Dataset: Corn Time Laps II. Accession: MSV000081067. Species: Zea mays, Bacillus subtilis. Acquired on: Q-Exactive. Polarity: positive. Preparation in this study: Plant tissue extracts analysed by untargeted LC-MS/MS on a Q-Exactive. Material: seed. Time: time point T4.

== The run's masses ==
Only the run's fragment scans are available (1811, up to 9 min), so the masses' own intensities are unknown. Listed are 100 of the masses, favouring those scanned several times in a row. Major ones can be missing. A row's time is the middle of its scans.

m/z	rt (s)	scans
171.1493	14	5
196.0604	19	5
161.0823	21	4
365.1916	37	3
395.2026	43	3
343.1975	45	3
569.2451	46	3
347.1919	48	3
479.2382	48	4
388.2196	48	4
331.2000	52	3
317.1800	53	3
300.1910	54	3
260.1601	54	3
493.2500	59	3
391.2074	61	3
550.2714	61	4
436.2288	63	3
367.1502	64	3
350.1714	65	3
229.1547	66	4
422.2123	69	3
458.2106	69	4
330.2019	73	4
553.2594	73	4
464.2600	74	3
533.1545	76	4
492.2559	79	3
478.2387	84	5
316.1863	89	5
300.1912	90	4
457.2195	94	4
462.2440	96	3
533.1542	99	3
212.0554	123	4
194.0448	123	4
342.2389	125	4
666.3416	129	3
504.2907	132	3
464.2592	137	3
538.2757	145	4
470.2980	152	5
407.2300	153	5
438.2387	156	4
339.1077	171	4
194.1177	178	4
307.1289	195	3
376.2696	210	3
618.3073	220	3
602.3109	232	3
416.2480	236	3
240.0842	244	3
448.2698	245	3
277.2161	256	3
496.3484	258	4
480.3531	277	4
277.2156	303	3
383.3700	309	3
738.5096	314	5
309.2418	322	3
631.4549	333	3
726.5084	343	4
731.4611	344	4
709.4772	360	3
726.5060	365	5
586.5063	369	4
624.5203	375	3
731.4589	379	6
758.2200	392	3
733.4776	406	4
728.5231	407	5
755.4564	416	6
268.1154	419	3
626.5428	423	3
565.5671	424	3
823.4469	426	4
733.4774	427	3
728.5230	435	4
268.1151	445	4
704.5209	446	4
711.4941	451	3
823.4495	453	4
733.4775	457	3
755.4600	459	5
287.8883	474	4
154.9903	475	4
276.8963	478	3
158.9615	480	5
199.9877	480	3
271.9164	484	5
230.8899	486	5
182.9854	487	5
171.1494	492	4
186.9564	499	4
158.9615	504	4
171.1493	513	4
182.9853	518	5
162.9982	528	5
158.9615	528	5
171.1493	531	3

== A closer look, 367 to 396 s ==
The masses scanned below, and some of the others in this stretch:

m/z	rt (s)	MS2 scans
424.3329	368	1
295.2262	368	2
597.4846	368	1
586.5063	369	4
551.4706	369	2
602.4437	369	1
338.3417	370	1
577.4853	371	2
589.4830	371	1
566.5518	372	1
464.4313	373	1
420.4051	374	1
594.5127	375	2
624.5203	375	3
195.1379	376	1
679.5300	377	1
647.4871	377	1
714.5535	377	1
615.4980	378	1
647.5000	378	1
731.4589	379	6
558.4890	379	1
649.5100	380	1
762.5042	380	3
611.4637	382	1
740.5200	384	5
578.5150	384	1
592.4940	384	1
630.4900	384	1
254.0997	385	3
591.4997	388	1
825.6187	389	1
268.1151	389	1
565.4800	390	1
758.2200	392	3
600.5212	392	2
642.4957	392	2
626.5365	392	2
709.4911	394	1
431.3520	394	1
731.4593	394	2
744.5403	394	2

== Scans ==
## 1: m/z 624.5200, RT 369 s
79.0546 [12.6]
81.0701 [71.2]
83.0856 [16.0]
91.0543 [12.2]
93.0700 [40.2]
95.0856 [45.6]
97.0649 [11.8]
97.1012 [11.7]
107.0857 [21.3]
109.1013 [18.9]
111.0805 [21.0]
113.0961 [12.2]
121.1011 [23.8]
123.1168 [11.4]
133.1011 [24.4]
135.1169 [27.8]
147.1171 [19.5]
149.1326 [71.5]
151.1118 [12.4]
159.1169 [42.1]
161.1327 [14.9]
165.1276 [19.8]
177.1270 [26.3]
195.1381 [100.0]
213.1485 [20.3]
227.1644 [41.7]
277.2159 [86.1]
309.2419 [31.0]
Likely formula C37H66O6 ([M+NH4]+, ion C37H70NO6+). Confidence 0.80.
Fragment ions:
79.0546 C6H7+
81.0701 C6H9+
83.0856 C6H11+
91.0543 C7H7+
93.0700 C7H9+
95.0856 C7H11+
97.0649 C6H9O+
97.1012 C7H13+
107.0857 C8H11+
109.1013 C8H13+
111.0805 C7H11O+
113.0961 C7H13O+
121.1011 C9H13+
123.1168 C9H15+
133.1011 C10H13+
135.1169 C10H15+
147.1171 C11H15+
149.1326 C11H17+
151.1118 C10H15O+
159.1169 C12H15+
161.1327 C12H17+
165.1276 C11H17O+
177.1270 C12H17O+
195.1381 C12H19O2+
213.1485 C12H21O3+
227.1644 C13H23O3+
277.2159 C18H29O2+
309.2419 C19H33O3+

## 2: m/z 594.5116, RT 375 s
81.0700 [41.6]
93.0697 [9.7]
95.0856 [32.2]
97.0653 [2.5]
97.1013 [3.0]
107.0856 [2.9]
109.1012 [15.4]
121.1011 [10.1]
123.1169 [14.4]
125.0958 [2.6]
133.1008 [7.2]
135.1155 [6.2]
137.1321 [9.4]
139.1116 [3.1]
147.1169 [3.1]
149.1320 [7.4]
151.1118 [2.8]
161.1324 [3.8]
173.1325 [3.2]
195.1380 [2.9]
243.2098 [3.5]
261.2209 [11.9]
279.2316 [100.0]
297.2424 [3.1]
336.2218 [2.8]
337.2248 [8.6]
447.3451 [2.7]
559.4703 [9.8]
Ion formula probably C36H68NO5+. Confidence 0.51.
Fragment ions:
81.0700 C6H9+
93.0697 C7H9+
95.0856 C7H11+
109.1012 C8H13+
121.1011 C9H13+
123.1169 C9H15+
133.1008 C10H13+
137.1321 C10H17+
149.1320 C11H17+
261.2209 C18H29O+
279.2316 C18H31O2+
559.4703 C36H63O4+ loss of H2O + NH3

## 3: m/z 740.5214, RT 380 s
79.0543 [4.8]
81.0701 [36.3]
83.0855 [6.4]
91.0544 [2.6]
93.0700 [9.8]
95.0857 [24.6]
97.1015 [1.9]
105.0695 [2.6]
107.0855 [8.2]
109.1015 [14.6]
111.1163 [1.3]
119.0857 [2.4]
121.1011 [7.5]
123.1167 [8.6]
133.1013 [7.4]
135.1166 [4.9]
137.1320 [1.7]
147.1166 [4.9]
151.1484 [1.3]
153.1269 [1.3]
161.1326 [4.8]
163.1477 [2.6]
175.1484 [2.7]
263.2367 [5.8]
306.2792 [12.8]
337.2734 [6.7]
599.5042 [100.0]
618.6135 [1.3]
PE 36:4, C41H74NO8P, [M+H]+; phosphatidylethanolamine by its class-specific fragments. Sum composition; the individual chains are not resolved.
Fragment ions:
79.0543 C6H7+
81.0701 C6H9+
83.0855 C6H11+
93.0700 C7H9+
95.0857 C7H11+
107.0855 C8H11+
109.1015 C8H13+
121.1011 C9H13+
123.1167 C9H15+
133.1013 C10H13+
135.1166 C10H15+
147.1166 C11H15+
161.1326 C12H17+
263.2367 C18H31O+
306.2792 C20H36NO+
337.2734 C21H37O3+
599.5042 C39H67O4+

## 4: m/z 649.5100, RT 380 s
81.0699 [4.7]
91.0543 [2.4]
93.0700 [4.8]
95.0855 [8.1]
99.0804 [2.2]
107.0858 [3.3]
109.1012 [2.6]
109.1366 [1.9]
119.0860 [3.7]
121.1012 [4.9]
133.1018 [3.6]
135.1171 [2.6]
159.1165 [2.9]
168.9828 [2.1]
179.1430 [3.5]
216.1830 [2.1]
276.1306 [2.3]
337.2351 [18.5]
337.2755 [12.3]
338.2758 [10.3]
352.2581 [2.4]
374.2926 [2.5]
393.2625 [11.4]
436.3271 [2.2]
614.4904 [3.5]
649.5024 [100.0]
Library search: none. No formula scored well. Low-mass fragments fit 159.1165 C12H15+, 135.1171 C10H15+, 133.1018 C10H13+, 121.1012 C9H13+, 119.0860 C9H11+, 109.1012 C8H13+, 107.0858 C8H11+, 95.0855 C7H11+, 93.0700 C7H9+, 91.0543 C7H7+, 81.0699 C6H9+.

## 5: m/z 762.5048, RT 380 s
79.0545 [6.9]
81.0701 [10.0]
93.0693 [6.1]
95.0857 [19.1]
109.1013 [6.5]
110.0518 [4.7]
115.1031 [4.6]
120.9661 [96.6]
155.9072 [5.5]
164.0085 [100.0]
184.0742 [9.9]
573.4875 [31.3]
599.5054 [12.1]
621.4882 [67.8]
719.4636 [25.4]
Ion formula C41H74NNaO8P+; adduct and structure open. Confidence 0.94. Likely class: Glycerophospholipids.
Fragment ions:
79.0545 C6H7+
81.0701 C6H9+
93.0693 C7H9+
95.0857 C7H11+
109.1013 C8H13+
164.0085 C2H8NNaO4P+
599.5054 C39H67O4+
719.4636 C39H69NaO8P+ loss of C2H5N

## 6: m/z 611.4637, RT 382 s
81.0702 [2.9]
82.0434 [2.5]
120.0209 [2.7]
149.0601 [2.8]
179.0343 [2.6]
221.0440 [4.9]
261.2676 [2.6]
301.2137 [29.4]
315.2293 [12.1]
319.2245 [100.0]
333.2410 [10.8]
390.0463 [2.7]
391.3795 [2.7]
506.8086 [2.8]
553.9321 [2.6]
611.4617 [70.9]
Likely formula C37H64O5 ([M+Na]+, ion C37H64NaO5+). Confidence 0.83.
Fragment ions:
301.2137 C18H30NaO2+
315.2293 C19H32NaO2+
319.2245 C18H32NaO3+
611.4617 C37H64NaO5+ (precursor)

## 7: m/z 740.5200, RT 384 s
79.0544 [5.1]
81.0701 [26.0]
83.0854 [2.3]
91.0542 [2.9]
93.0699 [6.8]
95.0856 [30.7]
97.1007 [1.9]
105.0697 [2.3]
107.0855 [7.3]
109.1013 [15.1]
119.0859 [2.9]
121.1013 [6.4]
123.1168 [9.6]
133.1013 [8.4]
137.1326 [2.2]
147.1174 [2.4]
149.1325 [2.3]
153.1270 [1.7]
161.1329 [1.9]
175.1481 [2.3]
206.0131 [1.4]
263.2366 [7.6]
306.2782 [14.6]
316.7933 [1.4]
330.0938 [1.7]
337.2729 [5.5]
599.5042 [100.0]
Lipid: PE 36:4 (C41H74NO8P, [M+H]+).
Fragment ions:
79.0544 C6H7+
81.0701 C6H9+
93.0699 C7H9+
95.0856 C7H11+
107.0855 C8H11+
109.1013 C8H13+
121.1013 C9H13+
123.1168 C9H15+
133.1013 C10H13+
263.2366 C18H31O+
306.2782 C20H36NO+
337.2729 C21H37O3+
599.5042 C39H67O4+

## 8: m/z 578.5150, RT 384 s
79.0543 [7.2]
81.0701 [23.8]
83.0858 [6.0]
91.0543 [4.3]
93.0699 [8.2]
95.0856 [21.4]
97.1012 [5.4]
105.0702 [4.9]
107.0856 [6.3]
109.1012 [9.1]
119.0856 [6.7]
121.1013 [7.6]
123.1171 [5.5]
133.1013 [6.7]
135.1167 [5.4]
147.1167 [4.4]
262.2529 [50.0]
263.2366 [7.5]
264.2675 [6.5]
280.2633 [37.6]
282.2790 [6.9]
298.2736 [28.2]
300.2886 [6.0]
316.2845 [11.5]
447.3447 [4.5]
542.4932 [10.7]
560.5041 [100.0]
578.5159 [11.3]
Likely formula C36H67NO4 ([M+H]+, ion C36H68NO4+). Confidence 0.98.
Fragment ions:
79.0543 C6H7+
81.0701 C6H9+
83.0858 C6H11+
91.0543 C7H7+
93.0699 C7H9+
95.0856 C7H11+
97.1012 C7H13+
105.0702 C8H9+
107.0856 C8H11+
109.1012 C8H13+
119.0856 C9H11+
121.1013 C9H13+
123.1171 C9H15+
133.1013 C10H13+
135.1167 C10H15+
147.1167 C11H15+
262.2529 C18H32N+
263.2366 C18H31O+
264.2675 C18H34N+
280.2633 C18H34NO+
282.2790 C18H36NO+
298.2736 C18H36NO2+
300.2886 C18H38NO2+
316.2845 C18H38NO3+
542.4932 C36H64NO2+ loss of 2 H2O
560.5041 C36H66NO3+ loss of H2O
578.5159 C36H68NO4+ (precursor)

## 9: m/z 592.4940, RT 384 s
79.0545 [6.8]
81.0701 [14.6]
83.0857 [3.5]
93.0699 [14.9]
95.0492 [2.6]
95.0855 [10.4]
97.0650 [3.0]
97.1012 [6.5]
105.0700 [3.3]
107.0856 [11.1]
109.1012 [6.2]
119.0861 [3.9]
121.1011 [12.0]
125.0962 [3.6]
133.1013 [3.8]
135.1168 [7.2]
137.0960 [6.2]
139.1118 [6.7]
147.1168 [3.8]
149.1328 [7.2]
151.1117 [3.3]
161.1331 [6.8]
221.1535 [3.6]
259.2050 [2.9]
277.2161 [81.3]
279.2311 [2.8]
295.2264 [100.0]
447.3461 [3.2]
Likely formula C36H62O5 ([M+NH4]+, ion C36H66NO5+). Confidence 0.85.
Fragment ions:
79.0545 C6H7+
81.0701 C6H9+
93.0699 C7H9+
95.0855 C7H11+
97.1012 C7H13+
107.0856 C8H11+
109.1012 C8H13+
121.1011 C9H13+
135.1168 C10H15+
137.0960 C9H13O+
139.1118 C9H15O+
149.1328 C11H17+
161.1331 C12H17+
277.2161 C18H29O2+
295.2264 C18H31O3+

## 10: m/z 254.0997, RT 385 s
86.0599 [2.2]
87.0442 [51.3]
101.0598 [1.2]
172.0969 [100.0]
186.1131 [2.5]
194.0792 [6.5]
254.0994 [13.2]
Tentatively 2-[acetyl(2-acetyloxyethyl)amino]ethyl acetate, CC(=O)OCCN(CCOC(C)=O)C(C)=O (C10H17NO5, [M+Na]+). Confidence 0.65. Likely class: Carboxylic acids and derivatives.
Ranked candidates for C10H17NO5 [M+Na]+:
2-[acetyl(2-acetyloxyethyl)amino]ethyl acetate, CC(=O)OCCN(CCOC(C)=O)C(C)=O, p=0.65
something else, p=0.35
Fragment ions:
87.0442 C4H7O2+
172.0969 C8H14NO3+ loss of C2H3NaO2
194.0792 C8H13NNaO3+ loss of C2H4O2
254.0994 C10H17NNaO5+ (precursor)

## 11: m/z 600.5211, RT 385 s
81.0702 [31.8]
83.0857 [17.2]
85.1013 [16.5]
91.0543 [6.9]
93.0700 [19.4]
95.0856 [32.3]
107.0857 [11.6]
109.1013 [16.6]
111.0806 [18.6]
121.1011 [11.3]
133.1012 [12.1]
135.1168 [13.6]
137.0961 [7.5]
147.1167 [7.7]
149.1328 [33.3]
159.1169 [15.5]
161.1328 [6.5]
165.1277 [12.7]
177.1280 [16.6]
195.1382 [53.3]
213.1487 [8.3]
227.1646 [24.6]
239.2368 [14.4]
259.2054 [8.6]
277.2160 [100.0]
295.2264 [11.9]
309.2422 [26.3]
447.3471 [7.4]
Ion formula probably C35H70NO6+. Confidence 0.59.
Fragment ions:
81.0702 C6H9+
83.0857 C6H11+
85.1013 C6H13+
91.0543 C7H7+
93.0700 C7H9+
95.0856 C7H11+
107.0857 C8H11+
109.1013 C8H13+
111.0806 C7H11O+
121.1011 C9H13+
133.1012 C10H13+
135.1168 C10H15+
137.0961 C9H13O+
147.1167 C11H15+
149.1328 C11H17+
159.1169 C12H15+
161.1328 C12H17+
165.1277 C11H17O+
177.1280 C12H17O+
195.1382 C12H19O2+
213.1487 C12H21O3+
227.1646 C13H23O3+
239.2368 C16H31O+
259.2054 C18H27O+
277.2160 C18H29O2+
295.2264 C18H31O3+
309.2422 C19H33O3+

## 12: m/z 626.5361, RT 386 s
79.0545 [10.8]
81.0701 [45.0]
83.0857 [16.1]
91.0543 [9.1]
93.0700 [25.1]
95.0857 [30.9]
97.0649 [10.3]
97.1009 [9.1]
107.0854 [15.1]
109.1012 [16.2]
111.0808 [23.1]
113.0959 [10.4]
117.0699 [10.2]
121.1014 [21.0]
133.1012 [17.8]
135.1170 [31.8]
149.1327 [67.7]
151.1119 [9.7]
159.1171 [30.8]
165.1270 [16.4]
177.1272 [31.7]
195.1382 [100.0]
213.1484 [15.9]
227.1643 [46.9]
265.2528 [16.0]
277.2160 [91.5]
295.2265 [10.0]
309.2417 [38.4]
Likely formula C37H68O6 ([M+NH4]+, ion C37H72NO6+). Confidence 0.77.
Fragment ions:
79.0545 C6H7+
81.0701 C6H9+
83.0857 C6H11+
91.0543 C7H7+
93.0700 C7H9+
95.0857 C7H11+
97.0649 C6H9O+
97.1009 C7H13+
107.0854 C8H11+
109.1012 C8H13+
111.0808 C7H11O+
113.0959 C7H13O+
117.0699 C9H9+
121.1014 C9H13+
133.1012 C10H13+
135.1170 C10H15+
149.1327 C11H17+
151.1119 C10H15O+
159.1171 C12H15+
165.1270 C11H17O+
177.1272 C12H17O+
195.1382 C12H19O2+
213.1484 C12H21O3+
227.1643 C13H23O3+
265.2528 C18H33O+
277.2160 C18H29O2+
295.2265 C18H31O3+
309.2417 C19H33O3+

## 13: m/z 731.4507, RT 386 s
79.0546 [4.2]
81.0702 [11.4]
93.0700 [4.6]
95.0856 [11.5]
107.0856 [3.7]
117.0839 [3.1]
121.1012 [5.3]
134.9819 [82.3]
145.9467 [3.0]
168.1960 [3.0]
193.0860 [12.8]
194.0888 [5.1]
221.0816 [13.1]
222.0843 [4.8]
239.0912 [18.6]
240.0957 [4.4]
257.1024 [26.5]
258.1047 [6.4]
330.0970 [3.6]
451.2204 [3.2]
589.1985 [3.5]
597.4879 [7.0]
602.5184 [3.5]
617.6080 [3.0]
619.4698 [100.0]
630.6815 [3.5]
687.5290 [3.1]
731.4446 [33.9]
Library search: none. No formula scored well. Low-mass fragments fit 121.1012 C9H13+, 95.0856 C7H11+, 81.0702 C6H9+.

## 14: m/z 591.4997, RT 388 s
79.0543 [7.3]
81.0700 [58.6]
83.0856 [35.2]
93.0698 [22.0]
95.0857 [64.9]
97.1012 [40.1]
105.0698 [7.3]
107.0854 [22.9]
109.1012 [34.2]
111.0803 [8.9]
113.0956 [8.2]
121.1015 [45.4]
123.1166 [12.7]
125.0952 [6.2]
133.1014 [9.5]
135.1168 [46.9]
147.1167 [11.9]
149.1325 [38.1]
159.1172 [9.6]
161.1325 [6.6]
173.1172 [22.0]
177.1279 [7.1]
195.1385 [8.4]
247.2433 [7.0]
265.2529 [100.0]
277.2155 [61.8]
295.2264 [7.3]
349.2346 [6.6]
Appears at about the same time as scan 12, and together they fit one molecule, C37H68O6, as [M+NH4]+ there and [M+H-H2O]+ here. The ion is then C37H67O5+.
Fragment ions:
79.0543 C6H7+
81.0700 C6H9+
83.0856 C6H11+
93.0698 C7H9+
95.0857 C7H11+
97.1012 C7H13+
105.0698 C8H9+
107.0854 C8H11+
109.1012 C8H13+
111.0803 C7H11O+
113.0956 C7H13O+
121.1015 C9H13+
123.1166 C9H15+
125.0952 C8H13O+
133.1014 C10H13+
135.1168 C10H15+
147.1167 C11H15+
149.1325 C11H17+
159.1172 C12H15+
161.1325 C12H17+
173.1172 C9H17O3+
177.1279 C12H17O+
195.1385 C12H19O2+
247.2433 C18H31+
265.2529 C18H33O+
277.2155 C18H29O2+
295.2264 C18H31O3+

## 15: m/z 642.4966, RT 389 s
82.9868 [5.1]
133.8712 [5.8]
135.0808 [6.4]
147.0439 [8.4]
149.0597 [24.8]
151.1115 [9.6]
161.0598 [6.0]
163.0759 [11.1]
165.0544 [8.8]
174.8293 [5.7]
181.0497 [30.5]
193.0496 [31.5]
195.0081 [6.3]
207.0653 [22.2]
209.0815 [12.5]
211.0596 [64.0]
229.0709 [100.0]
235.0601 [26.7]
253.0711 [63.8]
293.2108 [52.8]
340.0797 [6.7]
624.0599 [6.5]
Likely formula C36H64O8 ([M+NH4]+, ion C36H68NO8+). This scan alone may not settle the call. Confidence 0.71.
Fragment ions:
135.0808 C9H11O+
147.0439 C9H7O2+
149.0597 C9H9O2+
151.1115 C10H15O+
161.0598 C10H9O2+
163.0759 C10H11O2+
165.0544 C9H9O3+
181.0497 C9H9O4+
193.0496 C10H9O4+
207.0653 C11H11O4+
209.0815 C11H13O4+
211.0596 C10H11O5+
229.0709 C10H13O6+
235.0601 C12H11O5+
253.0711 C12H13O6+
293.2108 C18H29O3+

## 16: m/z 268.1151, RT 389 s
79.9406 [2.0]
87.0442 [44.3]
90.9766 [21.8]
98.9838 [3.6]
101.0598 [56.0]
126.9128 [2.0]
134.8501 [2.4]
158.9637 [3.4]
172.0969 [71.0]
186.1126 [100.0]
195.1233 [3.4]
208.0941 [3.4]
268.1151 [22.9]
Likely formula C11H19NO5 ([M+Na]+, ion C11H19NNaO5+). Another ion of the same compound would help confirm this. Confidence 0.75.
Fragment ions:
87.0442 C4H7O2+
101.0598 C5H9O2+
172.0969 C8H14NO3+ loss of C3H5NaO2
186.1126 C9H16NO3+ loss of C2H3NaO2
268.1151 C11H19NNaO5+ (precursor)

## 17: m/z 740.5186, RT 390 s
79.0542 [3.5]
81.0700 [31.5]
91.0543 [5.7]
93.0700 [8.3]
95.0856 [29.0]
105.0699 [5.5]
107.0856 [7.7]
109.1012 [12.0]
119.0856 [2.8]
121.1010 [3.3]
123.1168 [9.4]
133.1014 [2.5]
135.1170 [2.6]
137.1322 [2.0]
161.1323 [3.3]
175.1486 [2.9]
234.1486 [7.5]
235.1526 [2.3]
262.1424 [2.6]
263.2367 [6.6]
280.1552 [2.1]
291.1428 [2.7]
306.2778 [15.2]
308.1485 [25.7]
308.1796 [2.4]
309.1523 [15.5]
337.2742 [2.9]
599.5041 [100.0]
PE 36:4, C41H74NO8P, [M+H]+; phosphatidylethanolamine by its class-specific fragments.
Fragment ions:
81.0700 C6H9+
91.0543 C7H7+
93.0700 C7H9+
95.0856 C7H11+
105.0699 C8H9+
107.0856 C8H11+
109.1012 C8H13+
123.1168 C9H15+
234.1486 C14H20NO2+
263.2367 C18H31O+
306.2778 C20H36NO+
308.1485 C16H22NO5+
309.1523 C23H19N+•
599.5041 C39H67O4+

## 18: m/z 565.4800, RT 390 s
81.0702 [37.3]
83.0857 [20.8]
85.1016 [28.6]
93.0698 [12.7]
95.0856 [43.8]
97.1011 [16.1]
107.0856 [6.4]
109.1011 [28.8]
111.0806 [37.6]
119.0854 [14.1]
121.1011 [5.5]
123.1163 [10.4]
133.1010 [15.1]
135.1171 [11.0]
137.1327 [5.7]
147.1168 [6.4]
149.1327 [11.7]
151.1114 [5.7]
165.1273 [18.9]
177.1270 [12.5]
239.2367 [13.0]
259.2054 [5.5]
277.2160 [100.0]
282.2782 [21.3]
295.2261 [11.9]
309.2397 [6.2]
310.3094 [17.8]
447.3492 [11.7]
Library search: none. Formula candidates: C30H65N2O7+, score 0.10. Low-mass fragments fit 149.1327 C11H17+, 147.1168 C11H15+, 137.1327 C10H17+, 135.1171 C10H15+, 133.1010 C10H13+, 123.1163 C9H15+, 121.1011 C9H13+, 119.0854 C9H11+, 109.1011 C8H13+, 107.0856 C8H11+, 97.1011 C7H13+, 95.0856 C7H11+, 93.0698 C7H9+, 85.1016 C6H13+, 83.0857 C6H11+, 81.0702 C6H9+.

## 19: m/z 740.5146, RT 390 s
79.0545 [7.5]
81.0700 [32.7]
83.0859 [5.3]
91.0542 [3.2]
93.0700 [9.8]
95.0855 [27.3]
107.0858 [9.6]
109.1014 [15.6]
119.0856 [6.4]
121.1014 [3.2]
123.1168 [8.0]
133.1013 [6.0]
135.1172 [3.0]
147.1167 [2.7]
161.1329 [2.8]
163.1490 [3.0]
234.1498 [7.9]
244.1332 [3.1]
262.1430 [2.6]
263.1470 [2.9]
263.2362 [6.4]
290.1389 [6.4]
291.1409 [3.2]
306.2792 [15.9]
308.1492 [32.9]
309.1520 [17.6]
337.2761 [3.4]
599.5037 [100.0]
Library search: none. No formula scored well. Low-mass fragments fit 133.1013 C10H13+, 123.1168 C9H15+, 119.0856 C9H11+, 109.1014 C8H13+, 107.0858 C8H11+, 95.0855 C7H11+, 93.0700 C7H9+, 83.0859 C6H11+, 81.0700 C6H9+, 79.0545 C6H7+.

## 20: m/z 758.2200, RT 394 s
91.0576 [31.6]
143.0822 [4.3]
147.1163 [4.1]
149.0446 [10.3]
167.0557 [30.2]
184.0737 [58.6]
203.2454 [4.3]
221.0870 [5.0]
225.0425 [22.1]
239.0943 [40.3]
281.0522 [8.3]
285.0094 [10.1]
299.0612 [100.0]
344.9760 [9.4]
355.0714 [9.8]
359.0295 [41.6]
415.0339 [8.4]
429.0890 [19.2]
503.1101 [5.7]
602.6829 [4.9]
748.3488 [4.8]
Reads as siloxane background ion. Confidence 0.95.

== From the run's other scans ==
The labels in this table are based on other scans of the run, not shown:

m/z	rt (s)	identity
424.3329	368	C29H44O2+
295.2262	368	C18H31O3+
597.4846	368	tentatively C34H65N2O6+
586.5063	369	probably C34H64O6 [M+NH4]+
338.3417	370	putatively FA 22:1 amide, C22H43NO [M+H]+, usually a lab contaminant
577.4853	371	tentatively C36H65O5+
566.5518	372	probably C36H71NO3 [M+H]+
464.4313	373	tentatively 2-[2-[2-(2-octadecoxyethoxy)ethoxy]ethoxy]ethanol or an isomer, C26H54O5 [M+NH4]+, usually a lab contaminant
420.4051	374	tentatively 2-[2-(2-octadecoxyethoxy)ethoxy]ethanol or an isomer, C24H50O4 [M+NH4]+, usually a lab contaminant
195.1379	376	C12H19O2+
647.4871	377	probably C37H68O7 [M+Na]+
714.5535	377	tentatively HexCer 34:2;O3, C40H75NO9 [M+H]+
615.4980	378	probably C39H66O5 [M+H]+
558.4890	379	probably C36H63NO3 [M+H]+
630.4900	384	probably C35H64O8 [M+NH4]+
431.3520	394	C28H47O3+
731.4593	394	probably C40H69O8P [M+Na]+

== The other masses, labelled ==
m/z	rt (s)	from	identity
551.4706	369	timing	probably [M+H-H2O]+ of the molecule that gives 586.5063 (C34H64O6)
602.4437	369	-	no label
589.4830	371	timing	probably [M+H-H2O]+ of the molecule that gives 624.5203 (C37H66O6)
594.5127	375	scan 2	tentatively C36H68NO5+
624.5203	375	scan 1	probably C37H66O6 [M+NH4]+
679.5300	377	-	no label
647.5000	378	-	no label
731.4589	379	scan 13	no label
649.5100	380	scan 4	no label
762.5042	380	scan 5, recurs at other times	C41H74NNaO8P+ (perhaps background, or a peak's tail)
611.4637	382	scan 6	probably C37H64O5 [M+Na]+
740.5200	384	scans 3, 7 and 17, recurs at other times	PE 36:4, C41H74NO8P [M+H]+ (perhaps background, or a peak's tail)
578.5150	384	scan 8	probably C36H67NO4 [M+H]+
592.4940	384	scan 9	probably C36H62O5 [M+NH4]+
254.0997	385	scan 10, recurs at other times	tentatively 2-[acetyl(2-acetyloxyethyl)amino]ethyl acetate, C10H17NO5 [M+Na]+, usually a lab contaminant (perhaps background, or a peak's tail)
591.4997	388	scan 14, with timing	probably [M+H-H2O]+ of the molecule that gives 626.5365 (C37H68O6)
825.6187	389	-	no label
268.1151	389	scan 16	probably C11H19NO5 [M+Na]+
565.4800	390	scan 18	no label
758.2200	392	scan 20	probably a siloxane background ion
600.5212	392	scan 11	tentatively C35H70NO6+
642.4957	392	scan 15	probably C36H64O8 [M+NH4]+
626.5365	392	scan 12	probably C37H68O6 [M+NH4]+
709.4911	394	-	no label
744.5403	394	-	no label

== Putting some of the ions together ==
- At 369 s, 2 masses probably come from one molecule, C34H64O6: 586.5063 [M+NH4]+ and 551.4706 [M+H-H2O]+.
- At 375 s, 2 masses probably come from one molecule, C37H66O6: 624.5203 [M+NH4]+ and 589.4830 [M+H-H2O]+.
- At 392 s, 2 masses probably come from one molecule, C37H68O6: 626.5365 [M+NH4]+ and 591.4997 [M+H-H2O]+.